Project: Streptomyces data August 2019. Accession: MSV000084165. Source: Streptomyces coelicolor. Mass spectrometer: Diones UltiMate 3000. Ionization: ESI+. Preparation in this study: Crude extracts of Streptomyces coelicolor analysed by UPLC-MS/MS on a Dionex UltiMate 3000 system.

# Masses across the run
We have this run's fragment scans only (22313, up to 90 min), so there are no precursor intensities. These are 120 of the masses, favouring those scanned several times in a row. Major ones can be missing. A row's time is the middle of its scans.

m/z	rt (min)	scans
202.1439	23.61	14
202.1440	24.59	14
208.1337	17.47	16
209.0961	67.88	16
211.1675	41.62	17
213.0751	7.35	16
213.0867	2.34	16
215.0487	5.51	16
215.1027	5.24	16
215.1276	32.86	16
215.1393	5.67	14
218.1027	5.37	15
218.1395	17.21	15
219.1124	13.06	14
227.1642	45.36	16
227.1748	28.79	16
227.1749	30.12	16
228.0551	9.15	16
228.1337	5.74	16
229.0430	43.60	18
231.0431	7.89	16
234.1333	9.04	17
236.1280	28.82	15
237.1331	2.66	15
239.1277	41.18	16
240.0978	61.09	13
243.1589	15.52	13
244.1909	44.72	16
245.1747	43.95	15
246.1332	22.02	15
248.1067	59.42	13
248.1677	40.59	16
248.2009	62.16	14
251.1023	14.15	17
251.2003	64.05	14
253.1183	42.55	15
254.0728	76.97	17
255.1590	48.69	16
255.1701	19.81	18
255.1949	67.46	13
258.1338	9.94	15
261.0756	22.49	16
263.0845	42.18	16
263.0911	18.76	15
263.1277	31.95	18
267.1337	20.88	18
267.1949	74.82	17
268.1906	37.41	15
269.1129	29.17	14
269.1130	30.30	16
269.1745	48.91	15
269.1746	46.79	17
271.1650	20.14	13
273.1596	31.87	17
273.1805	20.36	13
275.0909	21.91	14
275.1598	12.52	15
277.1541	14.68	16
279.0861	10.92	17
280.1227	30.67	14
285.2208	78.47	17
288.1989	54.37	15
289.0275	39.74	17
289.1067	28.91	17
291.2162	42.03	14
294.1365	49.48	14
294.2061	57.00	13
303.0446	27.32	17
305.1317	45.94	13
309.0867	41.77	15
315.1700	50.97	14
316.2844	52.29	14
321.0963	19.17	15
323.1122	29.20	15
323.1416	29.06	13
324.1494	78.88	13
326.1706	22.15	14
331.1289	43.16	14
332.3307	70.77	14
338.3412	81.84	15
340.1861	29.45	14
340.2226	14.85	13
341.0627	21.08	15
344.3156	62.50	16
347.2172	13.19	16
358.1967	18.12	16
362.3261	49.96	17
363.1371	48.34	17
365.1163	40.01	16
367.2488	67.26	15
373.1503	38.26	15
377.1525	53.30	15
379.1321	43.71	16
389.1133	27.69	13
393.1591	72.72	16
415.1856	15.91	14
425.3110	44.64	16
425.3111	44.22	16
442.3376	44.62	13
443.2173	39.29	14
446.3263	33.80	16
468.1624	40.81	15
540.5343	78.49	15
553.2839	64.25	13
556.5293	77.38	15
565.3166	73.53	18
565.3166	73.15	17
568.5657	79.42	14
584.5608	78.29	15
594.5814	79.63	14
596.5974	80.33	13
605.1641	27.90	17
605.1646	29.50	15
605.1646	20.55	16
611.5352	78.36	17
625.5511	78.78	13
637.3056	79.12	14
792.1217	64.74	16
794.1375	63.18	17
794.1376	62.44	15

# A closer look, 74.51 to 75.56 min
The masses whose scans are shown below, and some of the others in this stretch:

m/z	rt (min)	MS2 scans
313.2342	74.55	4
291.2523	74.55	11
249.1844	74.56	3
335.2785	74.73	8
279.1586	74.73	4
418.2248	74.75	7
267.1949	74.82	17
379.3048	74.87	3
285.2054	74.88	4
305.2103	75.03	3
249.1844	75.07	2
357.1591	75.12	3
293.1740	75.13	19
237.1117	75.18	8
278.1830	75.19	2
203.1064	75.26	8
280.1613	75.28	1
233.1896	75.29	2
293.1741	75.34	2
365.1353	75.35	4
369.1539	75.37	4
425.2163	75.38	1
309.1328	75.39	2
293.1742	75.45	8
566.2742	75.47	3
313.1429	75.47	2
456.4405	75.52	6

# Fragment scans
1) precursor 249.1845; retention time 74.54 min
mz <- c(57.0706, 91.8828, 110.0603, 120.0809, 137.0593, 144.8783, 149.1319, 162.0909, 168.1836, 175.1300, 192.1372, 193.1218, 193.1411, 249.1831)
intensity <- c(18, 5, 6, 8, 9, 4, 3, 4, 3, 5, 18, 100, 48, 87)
Likely formula C16H24O2 ([M+H]+, ion C16H25O2+). A better scan would help confirm this.
Structure candidates for C16H24O2 [M+H]+, most likely first:
- 3',5'-Bis(tert-butyl)-4'-hydroxyacetophenone, CC(=O)c1cc(C(C)(C)C)c(O)c(C(C)(C)C)c1 13%
- not listed 87%
Assigned peaks:
- 57.0706 C4H9+
- 137.0593 C8H9O2+
- 193.1218 C12H17O2+
- 249.1831 C16H25O2+ precursor

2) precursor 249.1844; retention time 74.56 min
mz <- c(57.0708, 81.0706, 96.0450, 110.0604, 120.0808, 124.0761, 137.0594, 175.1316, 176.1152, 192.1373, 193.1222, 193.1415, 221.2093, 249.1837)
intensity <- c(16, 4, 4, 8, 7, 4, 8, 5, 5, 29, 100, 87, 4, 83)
[M+H]+ of C16H24O2; a weak lead is 3',5'-Bis(tert-butyl)-4'-hydroxyacetophenone, CC(=O)c1cc(C(C)(C)C)c(O)c(C(C)(C)C)c1 or something close to it.
Structure candidates for C16H24O2 [M+H]+, most likely first:
- 3',5'-Bis(tert-butyl)-4'-hydroxyacetophenone, CC(=O)c1cc(C(C)(C)C)c(O)c(C(C)(C)C)c1 47%
- not listed 53%
Assigned peaks:
- 57.0708 C4H9+
- 81.0706 C6H9+
- 137.0594 C8H9O2+
- 193.1222 C12H17O2+
- 249.1837 C16H25O2+ precursor

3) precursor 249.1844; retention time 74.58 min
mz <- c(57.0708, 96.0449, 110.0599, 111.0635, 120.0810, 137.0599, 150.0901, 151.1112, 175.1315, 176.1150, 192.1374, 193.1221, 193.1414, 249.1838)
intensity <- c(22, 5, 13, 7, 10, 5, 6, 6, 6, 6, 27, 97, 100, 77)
Tentative composition C16H25O2+.

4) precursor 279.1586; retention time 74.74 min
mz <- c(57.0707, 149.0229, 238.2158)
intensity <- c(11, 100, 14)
Likely formula C16H22O4 ([M+H]+, ion C16H23O4+). Likely class: Benzene and substituted derivatives.
Assigned peaks:
- 57.0707 C4H9+
- 149.0229 C8H5O3+

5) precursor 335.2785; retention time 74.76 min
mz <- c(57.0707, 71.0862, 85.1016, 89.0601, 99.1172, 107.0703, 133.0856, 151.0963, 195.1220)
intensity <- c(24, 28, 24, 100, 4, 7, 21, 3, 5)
[M+H]+ of C18H38O5; a weak lead is 2-[2-[2-(2-decoxyethoxy)ethoxy]ethoxy]ethanol, CCCCCCCCCCOCCOCCOCCOCCO or something close to it. Likely class: Organooxygen compounds.
Assigned peaks:
- 57.0707 C4H9+
- 71.0862 C5H11+
- 85.1016 C6H13+
- 107.0703 C4H11O3+
- 195.1220 C8H19O5+

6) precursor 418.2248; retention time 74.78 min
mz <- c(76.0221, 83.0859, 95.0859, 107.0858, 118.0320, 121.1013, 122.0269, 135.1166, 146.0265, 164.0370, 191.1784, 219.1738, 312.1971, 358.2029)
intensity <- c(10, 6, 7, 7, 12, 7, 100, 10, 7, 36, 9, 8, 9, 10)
Tentative composition C20H36NO6S+.
Assigned peaks:
- 76.0221 C2H6NS+
- 83.0859 C6H11+
- 95.0859 C7H11+
- 107.0858 C8H11+
- 118.0320 C4H8NOS+
- 121.1013 C9H13+
- 122.0269 C3H8NO2S+
- 135.1166 C10H15+
- 146.0265 C5H8NO2S+
- 164.0370 C5H10NO3S+
- 191.1784 C14H23+
- 219.1738 C15H23O+
- 358.2029 C18H32NO4S+

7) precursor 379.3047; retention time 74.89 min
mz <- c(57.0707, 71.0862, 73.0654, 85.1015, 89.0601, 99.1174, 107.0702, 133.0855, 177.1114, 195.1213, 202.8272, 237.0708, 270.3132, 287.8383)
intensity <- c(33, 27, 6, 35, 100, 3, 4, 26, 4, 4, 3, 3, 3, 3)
[M+H]+ of C20H42O6; a weak lead is 2-[2-[2-[2-(2-decoxyethoxy)ethoxy]ethoxy]ethoxy]ethanol, CCCCCCCCCCOCCOCCOCCOCCOCCO or something close to it. Likely class: Organooxygen compounds.
Assigned peaks:
- 57.0707 C4H9+
- 71.0862 C5H11+
- 73.0654 C4H9O+
- 85.1015 C6H13+
- 89.0601 C4H9O2+
- 133.0855 C6H13O3+
- 177.1114 C8H17O4+

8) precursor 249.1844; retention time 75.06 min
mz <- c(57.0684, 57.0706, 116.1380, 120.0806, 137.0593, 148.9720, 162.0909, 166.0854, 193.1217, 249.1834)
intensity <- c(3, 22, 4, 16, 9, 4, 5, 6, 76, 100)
Losses from the precursor: C4H8 to 193.1217. Candidate ion formulas, none certain: C16H25O2+, score 0.64. Under C16H25O2+: fragment formulas: 193.1217 C12H17O2+, 137.0593 C8H9O2+, 57.0706 C4H9+.

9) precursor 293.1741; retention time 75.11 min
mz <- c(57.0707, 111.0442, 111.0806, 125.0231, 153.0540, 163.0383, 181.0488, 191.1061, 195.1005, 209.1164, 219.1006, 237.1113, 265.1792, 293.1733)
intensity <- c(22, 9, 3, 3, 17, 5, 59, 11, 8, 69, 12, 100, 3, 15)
Likely formula C17H24O4 ([M+H]+, ion C17H25O4+).
Assigned peaks:
- 57.0707 C4H9+
- 111.0442 C6H7O2+
- 153.0540 C8H9O3+
- 163.0383 C9H7O3+
- 181.0488 C9H9O4+
- 191.1061 C12H15O2+
- 195.1005 C11H15O3+
- 209.1164 C12H17O3+
- 219.1006 C13H15O3+
- 237.1113 C13H17O4+
- 293.1733 C17H25O4+ precursor

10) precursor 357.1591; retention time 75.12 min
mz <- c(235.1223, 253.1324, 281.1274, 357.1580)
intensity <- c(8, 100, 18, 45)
Candidate ion formulas, none certain: C23H21N2O2+, score 0.24.

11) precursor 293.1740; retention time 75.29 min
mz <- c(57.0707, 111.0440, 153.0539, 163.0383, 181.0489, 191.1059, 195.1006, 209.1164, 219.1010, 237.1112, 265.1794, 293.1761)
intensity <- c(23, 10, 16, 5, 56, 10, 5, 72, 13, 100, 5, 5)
Likely formula C17H24O4 ([M+H]+, ion C17H25O4+).
Assigned peaks:
- 57.0707 C4H9+
- 111.0440 C6H7O2+
- 153.0539 C8H9O3+
- 163.0383 C9H7O3+
- 181.0489 C9H9O4+
- 191.1059 C12H15O2+
- 195.1006 C11H15O3+
- 209.1164 C12H17O3+
- 219.1010 C13H15O3+
- 237.1112 C13H17O4+
- 265.1794 C16H25O3+
- 293.1761 C17H25O4+ precursor

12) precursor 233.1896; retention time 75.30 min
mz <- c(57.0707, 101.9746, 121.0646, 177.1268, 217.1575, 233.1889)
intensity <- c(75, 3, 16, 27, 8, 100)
Likely formula C16H24O ([M+H]+, ion C16H25O+).
Structure candidates for C16H24O [M+H]+, most likely first:
- 1-(3,5-ditert-butylphenyl)ethanone, CC(=O)c1cc(C(C)(C)C)cc(C(C)(C)C)c1 10%
- 2,6-ditert-butyl-4-ethenylphenol, C=Cc1cc(C(C)(C)C)c(O)c(C(C)(C)C)c1 8%
- not listed 82%
Assigned peaks:
- 57.0707 C4H9+
- 121.0646 C8H9O+
- 177.1268 C12H17O+
- 217.1575 C15H21O+
- 233.1889 C16H25O+ precursor

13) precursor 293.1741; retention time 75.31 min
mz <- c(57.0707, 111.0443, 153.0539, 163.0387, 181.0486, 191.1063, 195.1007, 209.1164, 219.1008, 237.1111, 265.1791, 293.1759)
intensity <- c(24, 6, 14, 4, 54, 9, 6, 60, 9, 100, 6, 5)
Likely formula C17H24O4 ([M+H]+, ion C17H25O4+).
Assigned peaks:
- 57.0707 C4H9+
- 111.0443 C6H7O2+
- 153.0539 C8H9O3+
- 163.0387 C9H7O3+
- 181.0486 C9H9O4+
- 191.1063 C12H15O2+
- 195.1007 C11H15O3+
- 209.1164 C12H17O3+
- 219.1008 C13H15O3+
- 237.1111 C13H17O4+
- 265.1791 C16H25O3+
- 293.1759 C17H25O4+ precursor

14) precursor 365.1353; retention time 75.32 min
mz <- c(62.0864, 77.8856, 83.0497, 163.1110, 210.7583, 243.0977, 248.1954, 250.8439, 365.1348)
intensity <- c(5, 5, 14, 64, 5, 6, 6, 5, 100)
By mass alone: 83.0497 C5H7O+. Candidate ion formulas, none certain: C17H21N2O7+, score 0.09.

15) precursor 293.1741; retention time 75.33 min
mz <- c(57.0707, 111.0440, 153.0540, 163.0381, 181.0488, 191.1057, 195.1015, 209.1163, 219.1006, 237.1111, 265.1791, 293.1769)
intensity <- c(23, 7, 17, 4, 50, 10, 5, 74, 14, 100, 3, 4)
Likely formula C17H24O4 ([M+H]+, ion C17H25O4+).
Assigned peaks:
- 57.0707 C4H9+
- 111.0440 C6H7O2+
- 153.0540 C8H9O3+
- 181.0488 C9H9O4+
- 191.1057 C12H15O2+
- 195.1015 C11H15O3+
- 209.1163 C12H17O3+
- 219.1006 C13H15O3+
- 237.1111 C13H17O4+
- 293.1769 C17H25O4+ precursor

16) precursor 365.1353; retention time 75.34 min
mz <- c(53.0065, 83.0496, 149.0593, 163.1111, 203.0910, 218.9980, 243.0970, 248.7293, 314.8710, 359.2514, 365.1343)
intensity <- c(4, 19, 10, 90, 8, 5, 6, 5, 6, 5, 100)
By mass alone: 83.0496 C5H7O+. Candidate ion formulas, none certain: C15H26O8P+, score 0.41; C17H21N2O7+, score 0.10; C20H22NaO5+, score 0.10.

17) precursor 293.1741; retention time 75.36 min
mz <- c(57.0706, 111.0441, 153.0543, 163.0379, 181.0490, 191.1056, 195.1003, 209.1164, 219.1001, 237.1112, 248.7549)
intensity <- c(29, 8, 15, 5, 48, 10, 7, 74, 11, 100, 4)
Likely formula C17H24O4 ([M+H]+, ion C17H25O4+).
Assigned peaks:
- 57.0706 C4H9+
- 111.0441 C6H7O2+
- 153.0543 C8H9O3+
- 163.0379 C9H7O3+
- 181.0490 C9H9O4+
- 191.1056 C12H15O2+
- 195.1003 C11H15O3+
- 209.1164 C12H17O3+
- 219.1001 C13H15O3+
- 237.1112 C13H17O4+

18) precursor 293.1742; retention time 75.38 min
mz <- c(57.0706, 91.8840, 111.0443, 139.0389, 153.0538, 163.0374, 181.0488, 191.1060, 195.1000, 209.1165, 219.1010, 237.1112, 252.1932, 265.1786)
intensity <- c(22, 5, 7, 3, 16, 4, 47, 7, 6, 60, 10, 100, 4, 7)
Likely formula C17H24O4 ([M+H]+, ion C17H25O4+).
Assigned peaks:
- 57.0706 C4H9+
- 111.0443 C6H7O2+
- 153.0538 C8H9O3+
- 181.0488 C9H9O4+
- 191.1060 C12H15O2+
- 195.1000 C11H15O3+
- 209.1165 C12H17O3+
- 219.1010 C13H15O3+
- 237.1112 C13H17O4+
- 265.1786 C16H25O3+

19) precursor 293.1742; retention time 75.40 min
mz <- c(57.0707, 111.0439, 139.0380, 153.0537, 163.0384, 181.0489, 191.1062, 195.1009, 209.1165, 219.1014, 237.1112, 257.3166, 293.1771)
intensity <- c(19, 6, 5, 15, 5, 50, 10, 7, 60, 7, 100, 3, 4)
Likely formula C17H24O4 ([M+H]+, ion C17H25O4+).
Assigned peaks:
- 57.0707 C4H9+
- 111.0439 C6H7O2+
- 139.0380 C7H7O3+
- 153.0537 C8H9O3+
- 163.0384 C9H7O3+
- 181.0489 C9H9O4+
- 191.1062 C12H15O2+
- 195.1009 C11H15O3+
- 209.1165 C12H17O3+
- 219.1014 C13H15O3+
- 237.1112 C13H17O4+
- 293.1771 C17H25O4+ precursor

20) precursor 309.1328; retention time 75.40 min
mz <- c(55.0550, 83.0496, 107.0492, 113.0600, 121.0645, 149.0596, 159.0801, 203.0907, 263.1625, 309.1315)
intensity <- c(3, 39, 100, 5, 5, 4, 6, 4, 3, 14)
Candidate ion formulas, none certain: C16H21O6+, score 0.85. The first would be C16H20O6 as [M+H]+. Under C16H21O6+: fragments: 203.0907 C9H15O5+, 159.0801 C11H11O+, 149.0596 C9H9O2+, 121.0645 C8H9O+, 113.0600 C6H9O2+, 107.0492 C7H7O+, 83.0496 C5H7O+.

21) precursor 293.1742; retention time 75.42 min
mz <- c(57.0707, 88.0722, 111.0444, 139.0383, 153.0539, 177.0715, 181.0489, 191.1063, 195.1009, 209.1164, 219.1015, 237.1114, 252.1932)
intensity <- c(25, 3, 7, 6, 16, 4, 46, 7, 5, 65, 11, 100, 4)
Likely formula C17H24O4 ([M+H]+, ion C17H25O4+). A better scan would help confirm this.
Assigned peaks:
- 57.0707 C4H9+
- 111.0444 C6H7O2+
- 139.0383 C7H7O3+
- 153.0539 C8H9O3+
- 181.0489 C9H9O4+
- 191.1063 C12H15O2+
- 195.1009 C11H15O3+
- 209.1164 C12H17O3+
- 219.1015 C13H15O3+
- 237.1114 C13H17O4+

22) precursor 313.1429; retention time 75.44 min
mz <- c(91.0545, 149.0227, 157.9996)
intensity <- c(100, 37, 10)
Likely Benzyl butyl phthalate, CCCCOC(=O)c1ccccc1C(=O)OCc1ccccc1 or a close isomer (C19H20O4, [M+H]+). Likely class: Benzene and substituted derivatives.
Structure candidates for C19H20O4 [M+H]+, most likely first:
- Benzyl butyl phthalate, CCCCOC(=O)c1ccccc1C(=O)OCc1ccccc1 40%
- not listed 60%
Assigned peaks:
- 91.0545 C7H7+
- 149.0227 C8H5O3+

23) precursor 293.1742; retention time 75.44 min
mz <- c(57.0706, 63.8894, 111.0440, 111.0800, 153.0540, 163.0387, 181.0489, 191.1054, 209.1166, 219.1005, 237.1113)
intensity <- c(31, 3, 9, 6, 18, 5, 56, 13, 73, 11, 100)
Likely formula C17H24O4 ([M+H]+, ion C17H25O4+). A better scan would help confirm this.
Assigned peaks:
- 57.0706 C4H9+
- 111.0440 C6H7O2+
- 111.0800 C7H11O+
- 153.0540 C8H9O3+
- 163.0387 C9H7O3+
- 181.0489 C9H9O4+
- 191.1054 C12H15O2+
- 209.1166 C12H17O3+
- 219.1005 C13H15O3+
- 237.1113 C13H17O4+

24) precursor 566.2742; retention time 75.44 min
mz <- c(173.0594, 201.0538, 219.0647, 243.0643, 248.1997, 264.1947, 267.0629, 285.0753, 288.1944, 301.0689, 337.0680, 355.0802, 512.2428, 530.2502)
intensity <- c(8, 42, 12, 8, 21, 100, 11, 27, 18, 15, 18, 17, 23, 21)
Losses from the precursor: 2 H2O to 530.2502, 3 H2O to 512.2428. Candidate ion formulas, none certain: C32H40NO8+, score 0.62. The first would be C32H39NO8 as [M+H]+. Under C32H40NO8+: fragments: 530.2502 C32H36NO6+, 512.2428 C32H34NO5+, 355.0802 C19H15O7+, 337.0680 C19H13O6+, 301.0689 C16H13O6+, 288.1944 C18H26NO2+, 285.0753 C16H13O5+, 267.0629 C16H11O4+, 264.1947 C16H26NO2+, 248.1997 C16H26NO+, 243.0643 C14H11O4+, 219.0647 C12H11O4+, 201.0538 C12H9O3+, 173.0594 C11H9O2+.

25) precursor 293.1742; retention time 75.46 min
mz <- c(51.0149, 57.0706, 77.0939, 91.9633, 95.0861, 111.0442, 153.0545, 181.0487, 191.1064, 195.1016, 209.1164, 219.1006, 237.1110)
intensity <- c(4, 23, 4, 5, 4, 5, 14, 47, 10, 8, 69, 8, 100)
Likely formula C17H24O4 ([M+H]+, ion C17H25O4+). A better scan would help confirm this.
Assigned peaks:
- 57.0706 C4H9+
- 95.0861 C7H11+
- 111.0442 C6H7O2+
- 153.0545 C8H9O3+
- 181.0487 C9H9O4+
- 191.1064 C12H15O2+
- 195.1016 C11H15O3+
- 209.1164 C12H17O3+
- 219.1006 C13H15O3+
- 237.1110 C13H17O4+

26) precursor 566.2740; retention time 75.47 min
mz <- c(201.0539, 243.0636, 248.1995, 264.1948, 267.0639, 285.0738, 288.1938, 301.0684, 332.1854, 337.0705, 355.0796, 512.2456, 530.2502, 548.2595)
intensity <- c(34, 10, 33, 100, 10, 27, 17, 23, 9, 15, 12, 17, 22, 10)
Losses from the precursor: 2 H2O to 530.2502. Candidate ion formulas, none certain: C32H40NO8+, score 0.61. Under C32H40NO8+: peaks explained: 548.2595 C32H38NO7+, 530.2502 C32H36NO6+, 355.0796 C19H15O7+, 337.0705 C19H13O6+, 332.1854 C19H26NO4+, 301.0684 C16H13O6+, 288.1938 C18H26NO2+, 285.0738 C16H13O5+, 267.0639 C16H11O4+, 264.1948 C16H26NO2+, 248.1995 C16H26NO+, 243.0636 C14H11O4+, 201.0539 C12H9O3+.

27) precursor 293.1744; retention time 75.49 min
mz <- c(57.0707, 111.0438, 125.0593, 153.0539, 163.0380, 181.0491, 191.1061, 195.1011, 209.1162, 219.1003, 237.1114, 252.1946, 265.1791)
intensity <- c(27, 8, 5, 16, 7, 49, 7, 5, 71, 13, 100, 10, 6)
Likely formula C17H24O4 ([M+H]+, ion C17H25O4+).
Assigned peaks:
- 57.0707 C4H9+
- 111.0438 C6H7O2+
- 125.0593 C7H9O2+
- 153.0539 C8H9O3+
- 163.0380 C9H7O3+
- 181.0491 C9H9O4+
- 191.1061 C12H15O2+
- 195.1011 C11H15O3+
- 209.1162 C12H17O3+
- 219.1003 C13H15O3+
- 237.1114 C13H17O4+
- 265.1791 C16H25O3+

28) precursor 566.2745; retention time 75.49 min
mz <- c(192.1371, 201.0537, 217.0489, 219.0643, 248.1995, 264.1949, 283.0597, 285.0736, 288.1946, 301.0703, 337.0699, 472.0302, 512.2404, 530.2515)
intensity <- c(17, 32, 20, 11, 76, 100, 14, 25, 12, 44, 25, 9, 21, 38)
Losses from the precursor: 2 H2O to 530.2515, 3 H2O to 512.2404. Candidate ion formulas, none certain: C32H40NO8+, score 0.28.

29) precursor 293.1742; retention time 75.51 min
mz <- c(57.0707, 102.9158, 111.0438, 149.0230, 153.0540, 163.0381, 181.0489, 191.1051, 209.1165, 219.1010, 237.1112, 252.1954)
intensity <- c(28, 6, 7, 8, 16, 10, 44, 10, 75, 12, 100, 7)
Likely formula C17H24O4 ([M+H]+, ion C17H25O4+). A better scan would help confirm this.
Assigned peaks:
- 57.0707 C4H9+
- 111.0438 C6H7O2+
- 149.0230 C8H5O3+
- 153.0540 C8H9O3+
- 163.0381 C9H7O3+
- 181.0489 C9H9O4+
- 191.1051 C12H15O2+
- 209.1165 C12H17O3+
- 219.1010 C13H15O3+
- 237.1112 C13H17O4+

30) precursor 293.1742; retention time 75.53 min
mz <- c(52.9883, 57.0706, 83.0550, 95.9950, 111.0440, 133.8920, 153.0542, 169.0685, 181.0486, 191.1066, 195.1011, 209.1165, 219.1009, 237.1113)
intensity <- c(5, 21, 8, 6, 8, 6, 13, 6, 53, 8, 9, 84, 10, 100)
Likely formula C17H24O4 ([M+H]+, ion C17H25O4+).
Assigned peaks:
- 57.0706 C4H9+
- 111.0440 C6H7O2+
- 153.0542 C8H9O3+
- 181.0486 C9H9O4+
- 191.1066 C12H15O2+
- 195.1011 C11H15O3+
- 209.1165 C12H17O3+
- 219.1009 C13H15O3+
- 237.1113 C13H17O4+

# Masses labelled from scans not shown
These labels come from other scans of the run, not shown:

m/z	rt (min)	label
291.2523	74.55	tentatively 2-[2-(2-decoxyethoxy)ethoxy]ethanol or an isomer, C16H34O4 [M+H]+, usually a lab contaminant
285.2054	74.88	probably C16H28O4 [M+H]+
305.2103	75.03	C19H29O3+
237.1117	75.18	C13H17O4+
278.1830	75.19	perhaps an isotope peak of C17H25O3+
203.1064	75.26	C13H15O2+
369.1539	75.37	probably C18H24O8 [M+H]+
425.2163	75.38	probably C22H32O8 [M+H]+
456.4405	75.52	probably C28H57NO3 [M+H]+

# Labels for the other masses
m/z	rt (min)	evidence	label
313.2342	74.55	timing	probably [M+Na]+ of the molecule that gives 291.2523 (tentatively 2-[2-(2-decoxyethoxy)ethoxy]ethanol or an isomer), usually a lab contaminant
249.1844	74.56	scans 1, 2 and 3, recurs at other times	tentatively 3',5'-Bis(tert-butyl)-4'-hydroxyacetophenone or an isomer, C16H24O2 [M+H]+, usually a lab contaminant (perhaps background, or a peak's tail)
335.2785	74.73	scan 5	tentatively 2-[2-[2-(2-decoxyethoxy)ethoxy]ethoxy]ethanol or an isomer, C18H38O5 [M+H]+, usually a lab contaminant
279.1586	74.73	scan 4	probably C16H22O4 [M+H]+
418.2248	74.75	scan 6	tentatively C20H36NO6S+
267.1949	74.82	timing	probably [M+H-H2O]+ of the molecule that gives 285.2054 (C16H28O4)
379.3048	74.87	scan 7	tentatively 2-[2-[2-[2-(2-decoxyethoxy)ethoxy]ethoxy]ethoxy]ethanol or an isomer, C20H42O6 [M+H]+, usually a lab contaminant
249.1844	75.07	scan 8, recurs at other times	unlabelled (perhaps background, or a peak's tail)
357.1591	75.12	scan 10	unlabelled
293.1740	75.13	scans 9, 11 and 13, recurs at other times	probably C17H24O4 [M+H]+ (perhaps background, or a peak's tail)
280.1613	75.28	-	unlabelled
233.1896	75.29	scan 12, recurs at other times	probably C16H24O [M+H]+ (perhaps background, or a peak's tail)
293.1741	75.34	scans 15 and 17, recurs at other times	probably C17H24O4 [M+H]+ (perhaps background, or a peak's tail)
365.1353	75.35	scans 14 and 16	unlabelled
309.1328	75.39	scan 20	unlabelled
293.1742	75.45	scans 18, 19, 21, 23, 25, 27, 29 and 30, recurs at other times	probably C17H24O4 [M+H]+ (perhaps background, or a peak's tail)
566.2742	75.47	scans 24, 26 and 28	unlabelled
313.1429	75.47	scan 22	likely Benzyl butyl phthalate or an isomer, C19H20O4 [M+H]+, usually a lab contaminant

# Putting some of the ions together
- At 74.55 min, 2 masses probably come from one molecule, tentatively 2-[2-(2-decoxyethoxy)ethoxy]ethanol or an isomer (C16H34O4), usually a lab contaminant: 291.2523 [M+H]+ and 313.2342 [M+Na]+.
- At 74.88 min, 2 masses probably come from one molecule, C16H28O4: 285.2054 [M+H]+ and 267.1949 [M+H-H2O]+.